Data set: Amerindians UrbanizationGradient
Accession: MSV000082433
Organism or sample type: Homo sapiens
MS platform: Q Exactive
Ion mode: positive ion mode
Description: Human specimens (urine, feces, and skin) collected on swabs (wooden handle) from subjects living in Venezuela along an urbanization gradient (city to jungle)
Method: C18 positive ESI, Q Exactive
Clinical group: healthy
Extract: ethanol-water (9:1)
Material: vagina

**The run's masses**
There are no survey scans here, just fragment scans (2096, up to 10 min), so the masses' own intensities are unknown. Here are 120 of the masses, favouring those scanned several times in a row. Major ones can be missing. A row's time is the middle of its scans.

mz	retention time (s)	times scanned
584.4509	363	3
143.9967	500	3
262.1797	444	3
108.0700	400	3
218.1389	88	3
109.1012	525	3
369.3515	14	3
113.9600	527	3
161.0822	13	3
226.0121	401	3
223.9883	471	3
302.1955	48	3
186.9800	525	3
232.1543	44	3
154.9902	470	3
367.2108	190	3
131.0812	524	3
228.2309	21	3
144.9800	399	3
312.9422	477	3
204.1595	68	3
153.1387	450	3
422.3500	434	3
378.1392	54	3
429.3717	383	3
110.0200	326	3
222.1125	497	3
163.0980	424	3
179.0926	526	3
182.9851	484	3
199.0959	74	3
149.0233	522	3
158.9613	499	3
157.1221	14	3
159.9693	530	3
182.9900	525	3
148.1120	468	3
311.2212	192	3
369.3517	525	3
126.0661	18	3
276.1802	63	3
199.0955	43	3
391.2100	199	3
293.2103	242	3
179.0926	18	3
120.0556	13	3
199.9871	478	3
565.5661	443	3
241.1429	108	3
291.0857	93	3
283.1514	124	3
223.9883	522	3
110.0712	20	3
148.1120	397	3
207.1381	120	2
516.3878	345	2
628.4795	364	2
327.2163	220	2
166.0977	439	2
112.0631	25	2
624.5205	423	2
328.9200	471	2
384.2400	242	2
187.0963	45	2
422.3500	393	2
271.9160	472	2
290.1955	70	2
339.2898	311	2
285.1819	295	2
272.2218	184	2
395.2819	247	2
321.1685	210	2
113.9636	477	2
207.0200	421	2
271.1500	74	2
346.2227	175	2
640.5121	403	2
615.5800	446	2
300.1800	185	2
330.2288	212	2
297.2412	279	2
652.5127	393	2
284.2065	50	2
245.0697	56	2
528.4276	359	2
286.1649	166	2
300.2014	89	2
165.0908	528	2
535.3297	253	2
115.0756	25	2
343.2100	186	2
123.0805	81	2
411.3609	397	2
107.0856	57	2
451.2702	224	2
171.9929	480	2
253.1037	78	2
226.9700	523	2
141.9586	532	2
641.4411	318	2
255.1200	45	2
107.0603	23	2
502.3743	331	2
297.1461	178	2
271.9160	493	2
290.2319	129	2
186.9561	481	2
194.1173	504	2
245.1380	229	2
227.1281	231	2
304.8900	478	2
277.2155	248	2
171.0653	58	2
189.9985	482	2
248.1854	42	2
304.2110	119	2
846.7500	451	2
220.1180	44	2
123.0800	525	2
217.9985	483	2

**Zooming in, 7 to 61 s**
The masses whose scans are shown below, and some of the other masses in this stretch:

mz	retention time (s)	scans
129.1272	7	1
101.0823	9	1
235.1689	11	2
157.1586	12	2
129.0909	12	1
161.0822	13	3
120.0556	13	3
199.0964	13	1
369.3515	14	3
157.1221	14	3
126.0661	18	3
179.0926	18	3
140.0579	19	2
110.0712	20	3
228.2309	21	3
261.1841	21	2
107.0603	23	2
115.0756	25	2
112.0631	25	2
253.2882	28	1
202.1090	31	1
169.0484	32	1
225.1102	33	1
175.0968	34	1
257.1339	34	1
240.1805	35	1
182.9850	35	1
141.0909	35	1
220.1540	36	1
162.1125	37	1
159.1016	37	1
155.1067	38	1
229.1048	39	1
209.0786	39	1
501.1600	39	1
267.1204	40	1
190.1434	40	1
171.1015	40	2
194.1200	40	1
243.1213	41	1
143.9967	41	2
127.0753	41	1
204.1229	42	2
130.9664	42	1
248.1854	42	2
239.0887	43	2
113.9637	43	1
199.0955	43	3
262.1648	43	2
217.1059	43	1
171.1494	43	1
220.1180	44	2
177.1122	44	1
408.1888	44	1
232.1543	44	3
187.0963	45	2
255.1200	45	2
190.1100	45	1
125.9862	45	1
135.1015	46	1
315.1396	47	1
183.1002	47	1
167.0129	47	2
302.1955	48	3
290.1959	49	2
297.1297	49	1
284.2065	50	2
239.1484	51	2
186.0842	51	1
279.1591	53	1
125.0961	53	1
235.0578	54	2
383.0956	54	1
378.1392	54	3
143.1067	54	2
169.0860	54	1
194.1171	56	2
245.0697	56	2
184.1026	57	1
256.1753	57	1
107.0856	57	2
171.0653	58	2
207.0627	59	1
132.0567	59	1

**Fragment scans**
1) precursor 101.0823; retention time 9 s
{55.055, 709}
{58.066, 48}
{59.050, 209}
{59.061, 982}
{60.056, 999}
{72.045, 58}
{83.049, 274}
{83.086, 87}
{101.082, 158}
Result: Ion formula C3H9N4+; adduct and structure open. Class: Organonitrogen compounds.
Fragment ions:
- 59.061 C2H7N2+ (loss of CH2N2)
- 101.082 precursor

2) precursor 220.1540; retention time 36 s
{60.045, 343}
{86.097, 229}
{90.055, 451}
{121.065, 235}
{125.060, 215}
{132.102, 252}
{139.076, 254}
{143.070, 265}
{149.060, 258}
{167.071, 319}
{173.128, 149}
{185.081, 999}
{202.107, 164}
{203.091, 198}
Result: Tentative composition C10H22NO4+.

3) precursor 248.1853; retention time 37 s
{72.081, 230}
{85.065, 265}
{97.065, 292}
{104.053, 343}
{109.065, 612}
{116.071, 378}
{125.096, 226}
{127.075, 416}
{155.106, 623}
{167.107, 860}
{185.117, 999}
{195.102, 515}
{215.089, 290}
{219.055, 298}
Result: Tentative composition C12H26NO4+.
Fragment ions:
- 85.065 C5H9O+ (loss of C7H17NO3)
- 97.065 C6H9O+
- 109.065 C7H9O+
- 127.075 C7H11O2+
- 155.106 C9H15O2+
- 167.107 C10H15O2+
- 185.117 C10H17O3+

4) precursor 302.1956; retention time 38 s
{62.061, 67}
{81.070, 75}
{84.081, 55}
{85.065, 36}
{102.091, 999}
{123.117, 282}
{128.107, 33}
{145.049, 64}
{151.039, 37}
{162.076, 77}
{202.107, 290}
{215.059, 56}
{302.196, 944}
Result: [M+H]+ of C15H27NO5; a weak lead is CC1(C)CC(OC(=O)CCC(=O)O)CC(C)(C)N1CCO or something close to it.
Fragment ions:
- 62.061 C2H8NO+
- 81.070 C6H9+
- 84.081 C5H10N+
- 102.091 C5H12NO+
- 123.117 C9H15+ (loss of C6H13NO5)
- 145.049 C6H9O4+ (loss of C9H19NO)
- 162.076 C6H12NO4+ (loss of C9H16O)
- 202.107 C9H16NO4+ (loss of C6H12O)
- 302.196 precursor

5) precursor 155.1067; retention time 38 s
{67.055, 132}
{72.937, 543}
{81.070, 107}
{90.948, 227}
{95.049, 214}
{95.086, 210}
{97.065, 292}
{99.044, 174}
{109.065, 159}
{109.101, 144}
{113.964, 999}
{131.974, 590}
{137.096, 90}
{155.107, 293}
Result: C9H15O2+; most likely C9H14O2 as [M+H]+. No structure assigned. Some main peaks are unassigned, so the spectrum may be mixed.

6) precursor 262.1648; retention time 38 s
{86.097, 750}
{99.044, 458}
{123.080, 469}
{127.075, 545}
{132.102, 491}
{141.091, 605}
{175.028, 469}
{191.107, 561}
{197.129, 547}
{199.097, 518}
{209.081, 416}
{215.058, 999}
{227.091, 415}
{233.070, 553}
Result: Ion formula C12H24NO5+; adduct and structure open.
Fragment ions:
- 99.044 C5H7O2+ (loss of C7H17NO3)
- 127.075 C7H11O2+ (loss of C5H13NO3)
- 141.091 C8H13O2+ (loss of C4H11NO3)
- 191.107 C12H15O2+
- 199.097 C10H15O4+

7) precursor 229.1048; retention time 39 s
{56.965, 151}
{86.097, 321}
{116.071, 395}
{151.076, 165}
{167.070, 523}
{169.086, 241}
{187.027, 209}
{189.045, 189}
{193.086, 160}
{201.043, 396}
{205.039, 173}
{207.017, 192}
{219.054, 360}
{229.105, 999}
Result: By mass alone: 86.097 C5H12N+. Commonly read as 86.097 (leucine or isoleucine immonium), though other structures fit. Formula: undetermined. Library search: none.

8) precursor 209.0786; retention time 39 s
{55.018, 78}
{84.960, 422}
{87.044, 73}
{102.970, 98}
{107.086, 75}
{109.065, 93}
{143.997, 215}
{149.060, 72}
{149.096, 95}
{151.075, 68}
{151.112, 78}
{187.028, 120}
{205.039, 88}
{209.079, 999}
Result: Ion formula C9H14NaO4+; adduct and structure open. Another ion of the same compound would help confirm this.

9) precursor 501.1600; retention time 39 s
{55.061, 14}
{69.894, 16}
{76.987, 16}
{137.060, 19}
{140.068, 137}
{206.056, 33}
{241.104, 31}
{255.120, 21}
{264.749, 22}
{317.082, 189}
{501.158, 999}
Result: Ion formula C20H30NaO13+; adduct and structure open. A better scan would help confirm this.

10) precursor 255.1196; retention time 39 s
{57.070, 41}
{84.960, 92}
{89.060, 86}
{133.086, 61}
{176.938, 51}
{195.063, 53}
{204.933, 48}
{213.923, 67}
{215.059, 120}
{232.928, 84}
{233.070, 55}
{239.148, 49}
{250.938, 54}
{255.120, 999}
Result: C11H20NaO5+; most likely C11H20O5 as [M+Na]+. No structure assigned.

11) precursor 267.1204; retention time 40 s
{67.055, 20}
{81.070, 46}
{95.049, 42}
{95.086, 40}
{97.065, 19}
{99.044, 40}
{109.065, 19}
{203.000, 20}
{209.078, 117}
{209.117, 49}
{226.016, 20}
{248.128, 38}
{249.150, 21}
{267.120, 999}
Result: By mass alone: 109.065 C7H9O+, 95.086 C7H11+, 81.070 C6H9+, 67.055 C5H7+. Formula: undetermined. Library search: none.

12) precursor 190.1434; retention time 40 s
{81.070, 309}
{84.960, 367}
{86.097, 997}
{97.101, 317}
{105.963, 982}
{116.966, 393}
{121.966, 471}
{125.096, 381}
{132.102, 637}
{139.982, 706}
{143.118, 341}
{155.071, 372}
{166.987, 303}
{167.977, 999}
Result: Tentative composition C9H20NO3+. A better scan would help confirm this. Some main peaks are unassigned, so the spectrum may be mixed.

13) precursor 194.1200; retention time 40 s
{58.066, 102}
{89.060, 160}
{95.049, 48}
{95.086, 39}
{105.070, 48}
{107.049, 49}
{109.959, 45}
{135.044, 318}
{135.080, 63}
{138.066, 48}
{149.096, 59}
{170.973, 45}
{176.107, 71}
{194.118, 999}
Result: C11H16NO2+; most likely C11H15NO2 as [M+H]+. No structure assigned.
Fragment ions:
- 58.066 C3H8N+ (loss of C8H8O2)
- 95.049 C6H7O+ (loss of C5H9NO)
- 95.086 C7H11+ (loss of C4H5NO2)
- 105.070 C8H9+ (loss of C3H7NO2)
- 107.049 C7H7O+ (loss of C4H9NO)
- 135.044 C8H7O2+ (loss of C3H9N)
- 149.096 C10H13O+ (loss of CH3NO)
- 176.107 C11H14NO+ (loss of H2O)
- 194.118 precursor

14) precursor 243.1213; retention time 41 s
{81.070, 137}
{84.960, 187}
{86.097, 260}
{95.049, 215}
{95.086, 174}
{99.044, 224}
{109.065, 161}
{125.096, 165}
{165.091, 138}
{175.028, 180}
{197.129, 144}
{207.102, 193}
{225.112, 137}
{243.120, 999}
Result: Mass differences fit H2O to 225.112. By mass alone: 95.086 C7H11+, 95.049 C6H7O+, 86.097 C5H12N+, 81.070 C6H9+. Commonly read as 86.097 (leucine or isoleucine immonium), though other structures fit. Formula: undetermined. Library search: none.

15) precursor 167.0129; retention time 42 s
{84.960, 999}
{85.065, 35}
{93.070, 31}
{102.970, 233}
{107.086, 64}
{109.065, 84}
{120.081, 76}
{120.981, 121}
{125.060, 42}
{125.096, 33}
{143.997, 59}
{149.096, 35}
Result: Likely inorganic or metal-containing ion.

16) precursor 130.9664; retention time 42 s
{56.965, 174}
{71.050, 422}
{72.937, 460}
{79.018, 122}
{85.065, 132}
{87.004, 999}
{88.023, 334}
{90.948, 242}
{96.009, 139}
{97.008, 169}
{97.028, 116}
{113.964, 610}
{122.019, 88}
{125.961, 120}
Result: Likely iron adduct ion: FeC2H5NO2+.

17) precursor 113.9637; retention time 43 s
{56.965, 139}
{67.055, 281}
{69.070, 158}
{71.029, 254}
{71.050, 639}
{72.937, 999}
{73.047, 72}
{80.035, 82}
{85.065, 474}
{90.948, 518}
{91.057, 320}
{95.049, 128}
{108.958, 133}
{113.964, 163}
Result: Formula: undetermined. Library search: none.

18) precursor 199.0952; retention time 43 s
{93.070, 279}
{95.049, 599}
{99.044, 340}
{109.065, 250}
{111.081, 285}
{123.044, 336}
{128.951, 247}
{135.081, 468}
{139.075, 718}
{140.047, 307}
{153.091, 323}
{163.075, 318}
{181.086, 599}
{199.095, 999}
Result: Mass differences fit H2O to 181.086, 2 H2O to 163.075, C2H4O2 to 139.075. By mass alone: 111.081 C7H11O+, 109.065 C7H9O+, 99.044 C5H7O2+, 95.049 C6H7O+, 93.070 C7H9+. Formula: undetermined. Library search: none.

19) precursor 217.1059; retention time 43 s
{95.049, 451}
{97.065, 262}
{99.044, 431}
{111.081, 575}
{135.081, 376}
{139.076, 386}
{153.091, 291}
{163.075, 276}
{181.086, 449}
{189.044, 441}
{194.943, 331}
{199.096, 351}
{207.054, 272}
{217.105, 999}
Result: Mass differences fit H2O to 199.096, 2 H2O to 181.086, 3 H2O to 163.075, CH2O2 + H2O to 153.091. Candidate ion formulas, none certain: C10H17O5+, score 0.77. Assuming C10H17O5+: peaks explained: 199.096 C10H15O4+, 181.086 C10H13O3+, 163.075 C10H11O2+, 153.091 C9H13O2+, 139.076 C8H11O2+, 111.081 C7H11O+, 99.044 C5H7O2+, 97.065 C6H9O+, 95.049 C6H7O+. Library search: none. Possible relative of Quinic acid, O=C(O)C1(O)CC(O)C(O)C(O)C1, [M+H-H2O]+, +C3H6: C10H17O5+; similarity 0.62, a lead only.

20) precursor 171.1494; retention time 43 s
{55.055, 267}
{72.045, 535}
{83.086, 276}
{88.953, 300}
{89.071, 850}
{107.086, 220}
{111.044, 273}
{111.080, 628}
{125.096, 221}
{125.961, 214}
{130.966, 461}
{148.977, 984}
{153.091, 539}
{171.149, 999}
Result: C9H19N2O+; most likely C9H18N2O as [M+H]+. No structure assigned. A better scan would help confirm this.
Fragment ions:
- 55.055 C4H7+ (loss of C5H12N2O)
- 72.045 C3H6NO+ (loss of C6H13N)
- 83.086 C6H11+ (loss of C3H8N2O)
- 89.071 C3H9N2O+ (loss of C6H10)
- 107.086 C8H11+
- 111.080 C7H11O+ (loss of C2H8N2)
- 171.149 precursor

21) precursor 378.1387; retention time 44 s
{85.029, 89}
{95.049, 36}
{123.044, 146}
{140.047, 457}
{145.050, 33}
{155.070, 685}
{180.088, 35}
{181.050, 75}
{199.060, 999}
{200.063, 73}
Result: [M+NH4]+ of C15H20O10: Glucosyringic acid, COc1cc(C(=O)O)cc(OC)c1OC1OC(CO)C(O)C(O)C1O, or an isomer much like it.
Fragment ions:
- 85.029 C4H5O2+
- 123.044 C7H7O2+
- 140.047 C7H8O3+•
- 155.070 C8H11O3+
- 181.050 C9H9O4+ (loss of C6H15NO6)
- 199.060 C9H11O5+ (loss of C6H13NO5)
Chance of each structure for C15H20O10 [M+NH4]+:
- 0.40 Glucosyringic acid, COc1cc(C(=O)O)cc(OC)c1OC1OC(CO)C(O)C(O)C1O
- 0.12 Benzoic acid + 1O, 2MeO, O-Hex, COc1cc(C(=O)OC2OC(CO)C(O)C(O)C2O)cc(OC)c1O
- 0.48 none of these

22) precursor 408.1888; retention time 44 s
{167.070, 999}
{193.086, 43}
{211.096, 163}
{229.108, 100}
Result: [M+NH4]+ of C17H26O10; a weak lead is COc1cc(CC(O)CO)cc(OC)c1OC1OC(CO)C(O)C(O)C1O or something close to it.
Fragment ions:
- 167.070 C9H11O3+
- 193.086 C11H13O3+
- 211.096 C11H15O4+ (loss of C6H15NO6)
- 229.108 C11H17O5+ (loss of C6H13NO5)

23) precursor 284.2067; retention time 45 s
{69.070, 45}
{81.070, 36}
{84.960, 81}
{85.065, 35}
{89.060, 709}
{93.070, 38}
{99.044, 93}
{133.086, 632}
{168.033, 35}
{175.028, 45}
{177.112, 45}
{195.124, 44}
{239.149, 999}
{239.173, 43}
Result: [M+NH4]+ of C12H26O6; best candidate, uncertain: 3,6,9,12,15-Pentaoxaheptadecan-1-ol, CCOCCOCCOCCOCCOCCO. Class: Organooxygen compounds.
Fragment ions:
- 69.070 C5H9+
- 89.060 C4H9O2+
- 99.044 C5H7O2+
- 195.124 C8H19O5+ (loss of C4H11NO)
- 239.149 C10H23O6+ (loss of C2H7N)
Chance of each structure for C12H26O6 [M+NH4]+:
- 0.51 3,6,9,12,15-Pentaoxaheptadecan-1-ol, CCOCCOCCOCCOCCOCCO
- 0.49 none of these

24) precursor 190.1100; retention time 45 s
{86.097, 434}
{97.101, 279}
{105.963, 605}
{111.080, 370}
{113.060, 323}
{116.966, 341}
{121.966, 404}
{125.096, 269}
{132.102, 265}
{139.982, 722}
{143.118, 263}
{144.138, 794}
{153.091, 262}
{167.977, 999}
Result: By mass alone: 97.101 C7H13+, 86.097 C5H12N+. Commonly read as 86.097 (leucine or isoleucine immonium), though other structures fit. Formula: undetermined. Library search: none.

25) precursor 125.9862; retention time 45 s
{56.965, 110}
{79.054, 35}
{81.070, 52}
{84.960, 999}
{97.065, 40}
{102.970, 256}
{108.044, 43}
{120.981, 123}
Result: Likely calcium adduct ion: CaC3H4NO2+.

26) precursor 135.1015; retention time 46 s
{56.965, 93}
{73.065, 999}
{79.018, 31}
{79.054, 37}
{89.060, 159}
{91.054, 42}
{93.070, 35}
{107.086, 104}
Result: C6H15O3+; most likely C6H14O3 as [M+H]+. No structure assigned. A better scan would help confirm this.
Fragment ions:
- 73.065 C4H9O+ (loss of C2H6O2)
- 89.060 C4H9O2+ (loss of C2H6O)
Chance of each structure for C6H14O3 [M+H]+:
- 0.47 2-(2-Ethoxyethoxy)ethanol, CCOCCOCCO
- 0.03 2-(1-ethoxyethoxy)ethanol, CCOC(C)OCCO
- 0.50 none of these

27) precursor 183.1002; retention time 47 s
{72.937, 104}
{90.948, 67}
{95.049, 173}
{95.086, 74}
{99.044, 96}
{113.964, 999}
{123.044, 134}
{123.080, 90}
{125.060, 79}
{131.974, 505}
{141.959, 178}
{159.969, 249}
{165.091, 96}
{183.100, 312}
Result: Likely inorganic or metal-containing ion. A better scan would help confirm this.

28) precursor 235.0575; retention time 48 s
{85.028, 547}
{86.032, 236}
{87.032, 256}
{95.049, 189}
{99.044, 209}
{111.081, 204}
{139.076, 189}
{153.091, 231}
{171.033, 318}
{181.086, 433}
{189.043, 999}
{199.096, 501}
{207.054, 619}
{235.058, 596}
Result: Tentative composition C10H12NaO5+. A better scan would help confirm this. Some main peaks are unassigned, so the spectrum may be mixed.

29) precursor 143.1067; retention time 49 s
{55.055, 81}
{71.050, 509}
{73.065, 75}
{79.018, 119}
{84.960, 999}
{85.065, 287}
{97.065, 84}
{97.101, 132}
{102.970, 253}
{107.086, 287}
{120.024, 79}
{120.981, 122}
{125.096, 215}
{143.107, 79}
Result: Ion formula C8H15O2+; adduct and structure open. Some main peaks are unassigned, so the spectrum may be mixed.

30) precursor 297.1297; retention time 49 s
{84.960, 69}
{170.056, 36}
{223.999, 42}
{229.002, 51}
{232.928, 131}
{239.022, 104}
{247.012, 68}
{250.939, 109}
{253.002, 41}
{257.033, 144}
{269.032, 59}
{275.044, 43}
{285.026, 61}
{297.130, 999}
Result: Likely inorganic or metal-containing ion. A better scan would help confirm this.

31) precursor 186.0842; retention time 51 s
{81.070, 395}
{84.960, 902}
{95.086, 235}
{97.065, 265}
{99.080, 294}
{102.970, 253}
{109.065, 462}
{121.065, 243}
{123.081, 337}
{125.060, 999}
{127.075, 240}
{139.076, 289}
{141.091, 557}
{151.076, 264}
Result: Ion formula C9H13O4+; adduct and structure open. The selected precursor is its M+1 isotope peak.

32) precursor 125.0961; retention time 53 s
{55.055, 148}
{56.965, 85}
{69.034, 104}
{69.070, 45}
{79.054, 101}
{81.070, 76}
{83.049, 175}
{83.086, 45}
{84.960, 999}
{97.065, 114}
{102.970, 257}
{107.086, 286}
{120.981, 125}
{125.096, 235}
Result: Tentative composition C8H13O+. Possibly formed in the source. Some main peaks are unassigned, so the spectrum may be mixed.

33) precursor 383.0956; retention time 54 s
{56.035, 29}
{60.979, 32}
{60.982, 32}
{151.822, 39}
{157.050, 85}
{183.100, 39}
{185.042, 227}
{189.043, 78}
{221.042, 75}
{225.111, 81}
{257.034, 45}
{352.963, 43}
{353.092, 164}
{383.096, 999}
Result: Appears at about the same time as scan 21, and the two masses fit one molecule, C15H20O10, as [M+NH4]+ there and [M+Na]+ here. So this ion is probably C15H20NaO10+.

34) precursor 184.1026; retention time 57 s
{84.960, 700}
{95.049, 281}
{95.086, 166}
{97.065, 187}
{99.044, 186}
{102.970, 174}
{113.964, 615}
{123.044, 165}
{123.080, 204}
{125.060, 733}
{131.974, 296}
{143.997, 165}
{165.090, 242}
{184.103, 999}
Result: Formula: undetermined. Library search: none.

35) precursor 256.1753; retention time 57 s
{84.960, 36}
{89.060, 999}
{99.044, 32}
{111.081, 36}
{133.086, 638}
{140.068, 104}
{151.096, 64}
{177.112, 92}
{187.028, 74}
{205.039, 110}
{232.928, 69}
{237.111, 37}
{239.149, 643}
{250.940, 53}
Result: [M+NH4]+ of C10H22O6, probably pentaethylene glycol, OCCOCCOCCOCCOCCO. Class: Organooxygen compounds.
Fragment ions:
- 89.060 C4H9O2+ (*CCOCCO)
- 151.096 C6H15O4+ (*OCCOCCOCCO)
- 177.112 C8H17O4+ (*CCOCCOCCOCCO)
- 239.149 C10H23O6+ (loss of NH3)
Chance of each structure for C10H22O6 [M+NH4]+:
- 0.88 pentaethylene glycol, OCCOCCOCCOCCOCCO
- 0.12 none of these

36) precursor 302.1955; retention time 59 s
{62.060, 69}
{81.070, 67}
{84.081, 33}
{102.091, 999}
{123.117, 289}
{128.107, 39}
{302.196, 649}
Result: [M+H]+ of C15H27NO5; best candidate, uncertain: CC1(C)CC(OC(=O)CCC(=O)O)CC(C)(C)N1CCO.
Fragment ions:
- 62.060 C2H8NO+
- 81.070 C6H9+
- 102.091 C5H12NO+
- 123.117 C9H15+ (loss of C6H13NO5)
- 302.196 precursor
Chance of each structure for C15H27NO5 [M+H]+:
- 0.65 CC1(C)CC(OC(=O)CCC(=O)O)CC(C)(C)N1CCO
- 0.05 CC1(C)CC(O)CC(C)(C)N1CCOC(=O)CCC(=O)O
- 0.04 CCON1C(C)(C)CC(OC(=O)CCC(=O)O)CC1(C)C
- 0.03 CC(O)N1C(C)(C)CC(OC(=O)CCC(=O)O)CC1(C)C
- 0.23 none of these

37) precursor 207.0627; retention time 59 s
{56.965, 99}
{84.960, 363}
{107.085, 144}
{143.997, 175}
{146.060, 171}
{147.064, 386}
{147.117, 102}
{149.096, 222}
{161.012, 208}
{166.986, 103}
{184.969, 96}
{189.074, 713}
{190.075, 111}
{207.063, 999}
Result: Ion formula C9H12NaO4+; adduct and structure open. Another ion of the same compound would help confirm this. Some main peaks are unassigned, so the spectrum may be mixed.

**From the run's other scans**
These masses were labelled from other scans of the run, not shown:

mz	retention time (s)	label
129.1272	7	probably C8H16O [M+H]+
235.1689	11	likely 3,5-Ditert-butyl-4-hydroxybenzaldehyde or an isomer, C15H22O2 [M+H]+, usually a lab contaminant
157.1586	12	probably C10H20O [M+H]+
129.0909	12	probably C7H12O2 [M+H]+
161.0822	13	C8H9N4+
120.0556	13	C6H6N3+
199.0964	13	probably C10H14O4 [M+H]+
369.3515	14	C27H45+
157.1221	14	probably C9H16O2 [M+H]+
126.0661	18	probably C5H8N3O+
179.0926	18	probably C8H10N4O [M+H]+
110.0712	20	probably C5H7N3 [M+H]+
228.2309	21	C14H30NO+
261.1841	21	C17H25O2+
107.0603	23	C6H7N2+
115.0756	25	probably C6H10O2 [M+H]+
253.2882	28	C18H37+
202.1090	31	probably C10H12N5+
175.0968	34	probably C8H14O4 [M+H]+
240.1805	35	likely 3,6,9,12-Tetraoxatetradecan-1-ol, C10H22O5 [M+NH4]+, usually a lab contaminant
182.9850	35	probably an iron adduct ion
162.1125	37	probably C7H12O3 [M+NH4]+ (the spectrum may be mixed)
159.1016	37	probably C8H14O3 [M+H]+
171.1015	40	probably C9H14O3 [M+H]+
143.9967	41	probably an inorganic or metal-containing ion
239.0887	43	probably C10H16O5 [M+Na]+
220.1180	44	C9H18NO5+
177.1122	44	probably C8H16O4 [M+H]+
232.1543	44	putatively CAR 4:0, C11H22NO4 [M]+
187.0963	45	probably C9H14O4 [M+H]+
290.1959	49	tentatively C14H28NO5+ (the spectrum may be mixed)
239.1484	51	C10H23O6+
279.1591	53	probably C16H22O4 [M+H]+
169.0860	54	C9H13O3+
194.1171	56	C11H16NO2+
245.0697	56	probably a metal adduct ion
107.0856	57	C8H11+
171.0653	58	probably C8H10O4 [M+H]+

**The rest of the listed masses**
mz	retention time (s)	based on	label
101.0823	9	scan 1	C3H9N4+
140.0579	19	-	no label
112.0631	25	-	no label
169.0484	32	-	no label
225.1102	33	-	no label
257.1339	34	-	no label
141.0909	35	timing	probably [M+H-H2O]+ of the molecule that gives 159.1016 (C8H14O3)
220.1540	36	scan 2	tentatively C10H22NO4+
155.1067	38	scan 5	probably C9H14O2 [M+H]+ (the spectrum may be mixed)
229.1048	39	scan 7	no label
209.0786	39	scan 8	probably C9H14NaO4+
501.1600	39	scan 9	probably C20H30NaO13+
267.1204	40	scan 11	no label
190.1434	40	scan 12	tentatively C9H20NO3+ (the spectrum may be mixed)
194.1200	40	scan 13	probably C11H15NO2 [M+H]+
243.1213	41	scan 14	no label
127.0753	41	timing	probably [M+H-H2O]+ of the molecule that gives 162.1125 (C7H12O3)
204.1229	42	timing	probably [M+NH4]+ of the molecule that gives 187.0963 (C9H14O4)
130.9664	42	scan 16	probably an iron adduct ion
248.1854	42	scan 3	tentatively C12H26NO4+
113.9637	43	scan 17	no label
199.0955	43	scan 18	no label
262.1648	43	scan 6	C12H24NO5+
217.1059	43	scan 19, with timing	probably [M+H]+ of the molecule that gives 239.0887 (C10H16O5)
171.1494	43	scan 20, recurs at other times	probably C9H18N2O [M+H]+ (perhaps background, or a peak's tail)
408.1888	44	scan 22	tentatively COc1cc(CC(O)CO)cc(OC)c1OC1OC(CO)C(O)C(O)C1O or an isomer, C17H26O10 [M+NH4]+
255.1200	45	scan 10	probably C11H20O5 [M+Na]+
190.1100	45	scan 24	no label
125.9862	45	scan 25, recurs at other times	probably a calcium adduct ion (perhaps background, or a peak's tail)
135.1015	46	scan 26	probably C6H14O3 [M+H]+
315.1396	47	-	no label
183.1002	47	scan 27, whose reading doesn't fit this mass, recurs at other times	no label (perhaps background, or a peak's tail)
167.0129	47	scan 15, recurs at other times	probably an inorganic or metal-containing ion (perhaps background, or a peak's tail)
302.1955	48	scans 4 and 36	tentatively CC1(C)CC(OC(=O)CCC(=O)O)CC(C)(C)N1CCO or an isomer, C15H27NO5 [M+H]+, usually a lab contaminant
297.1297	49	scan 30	probably an inorganic or metal-containing ion
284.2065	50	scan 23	tentatively 3,6,9,12,15-Pentaoxaheptadecan-1-ol, C12H26O6 [M+NH4]+, usually a lab contaminant
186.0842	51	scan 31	perhaps an isotope peak of C9H13O4+
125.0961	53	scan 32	tentatively C8H13O+ (the spectrum may be mixed)
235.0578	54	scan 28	tentatively C10H12NaO5+ (the spectrum may be mixed)
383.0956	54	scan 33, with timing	probably [M+Na]+ of the molecule that gives 378.1392 (Glucosyringic acid or an isomer)
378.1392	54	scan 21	Glucosyringic acid or an isomer, C15H20O10 [M+NH4]+
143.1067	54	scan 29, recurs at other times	probably C8H15O2+ (the spectrum may be mixed) (perhaps background, or a peak's tail)
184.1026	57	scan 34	no label
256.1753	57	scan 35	likely pentaethylene glycol, C10H22O6 [M+NH4]+, usually a lab contaminant
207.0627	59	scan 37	probably C9H12NaO4+ (the spectrum may be mixed)
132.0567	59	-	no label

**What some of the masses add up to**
- At 37 s, 2 masses probably come from one molecule, C7H12O3: 162.1125 [M+NH4]+ and 127.0753 [M+H-H2O]+.
- At 37 s, 2 masses probably come from one molecule, C8H14O3: 159.1016 [M+H]+ and 141.0909 [M+H-H2O]+.
- At 43 s, 2 masses probably come from one molecule, C10H16O5: 239.0887 [M+Na]+ and 217.1059 [M+H]+.
- At 45 s, 2 masses probably come from one molecule, C9H14O4: 187.0963 [M+H]+ and 204.1229 [M+NH4]+.
- At 54 s, 2 masses probably come from one molecule, Glucosyringic acid or an isomer (C15H20O10): 378.1392 [M+NH4]+ and 383.0956 [M+Na]+.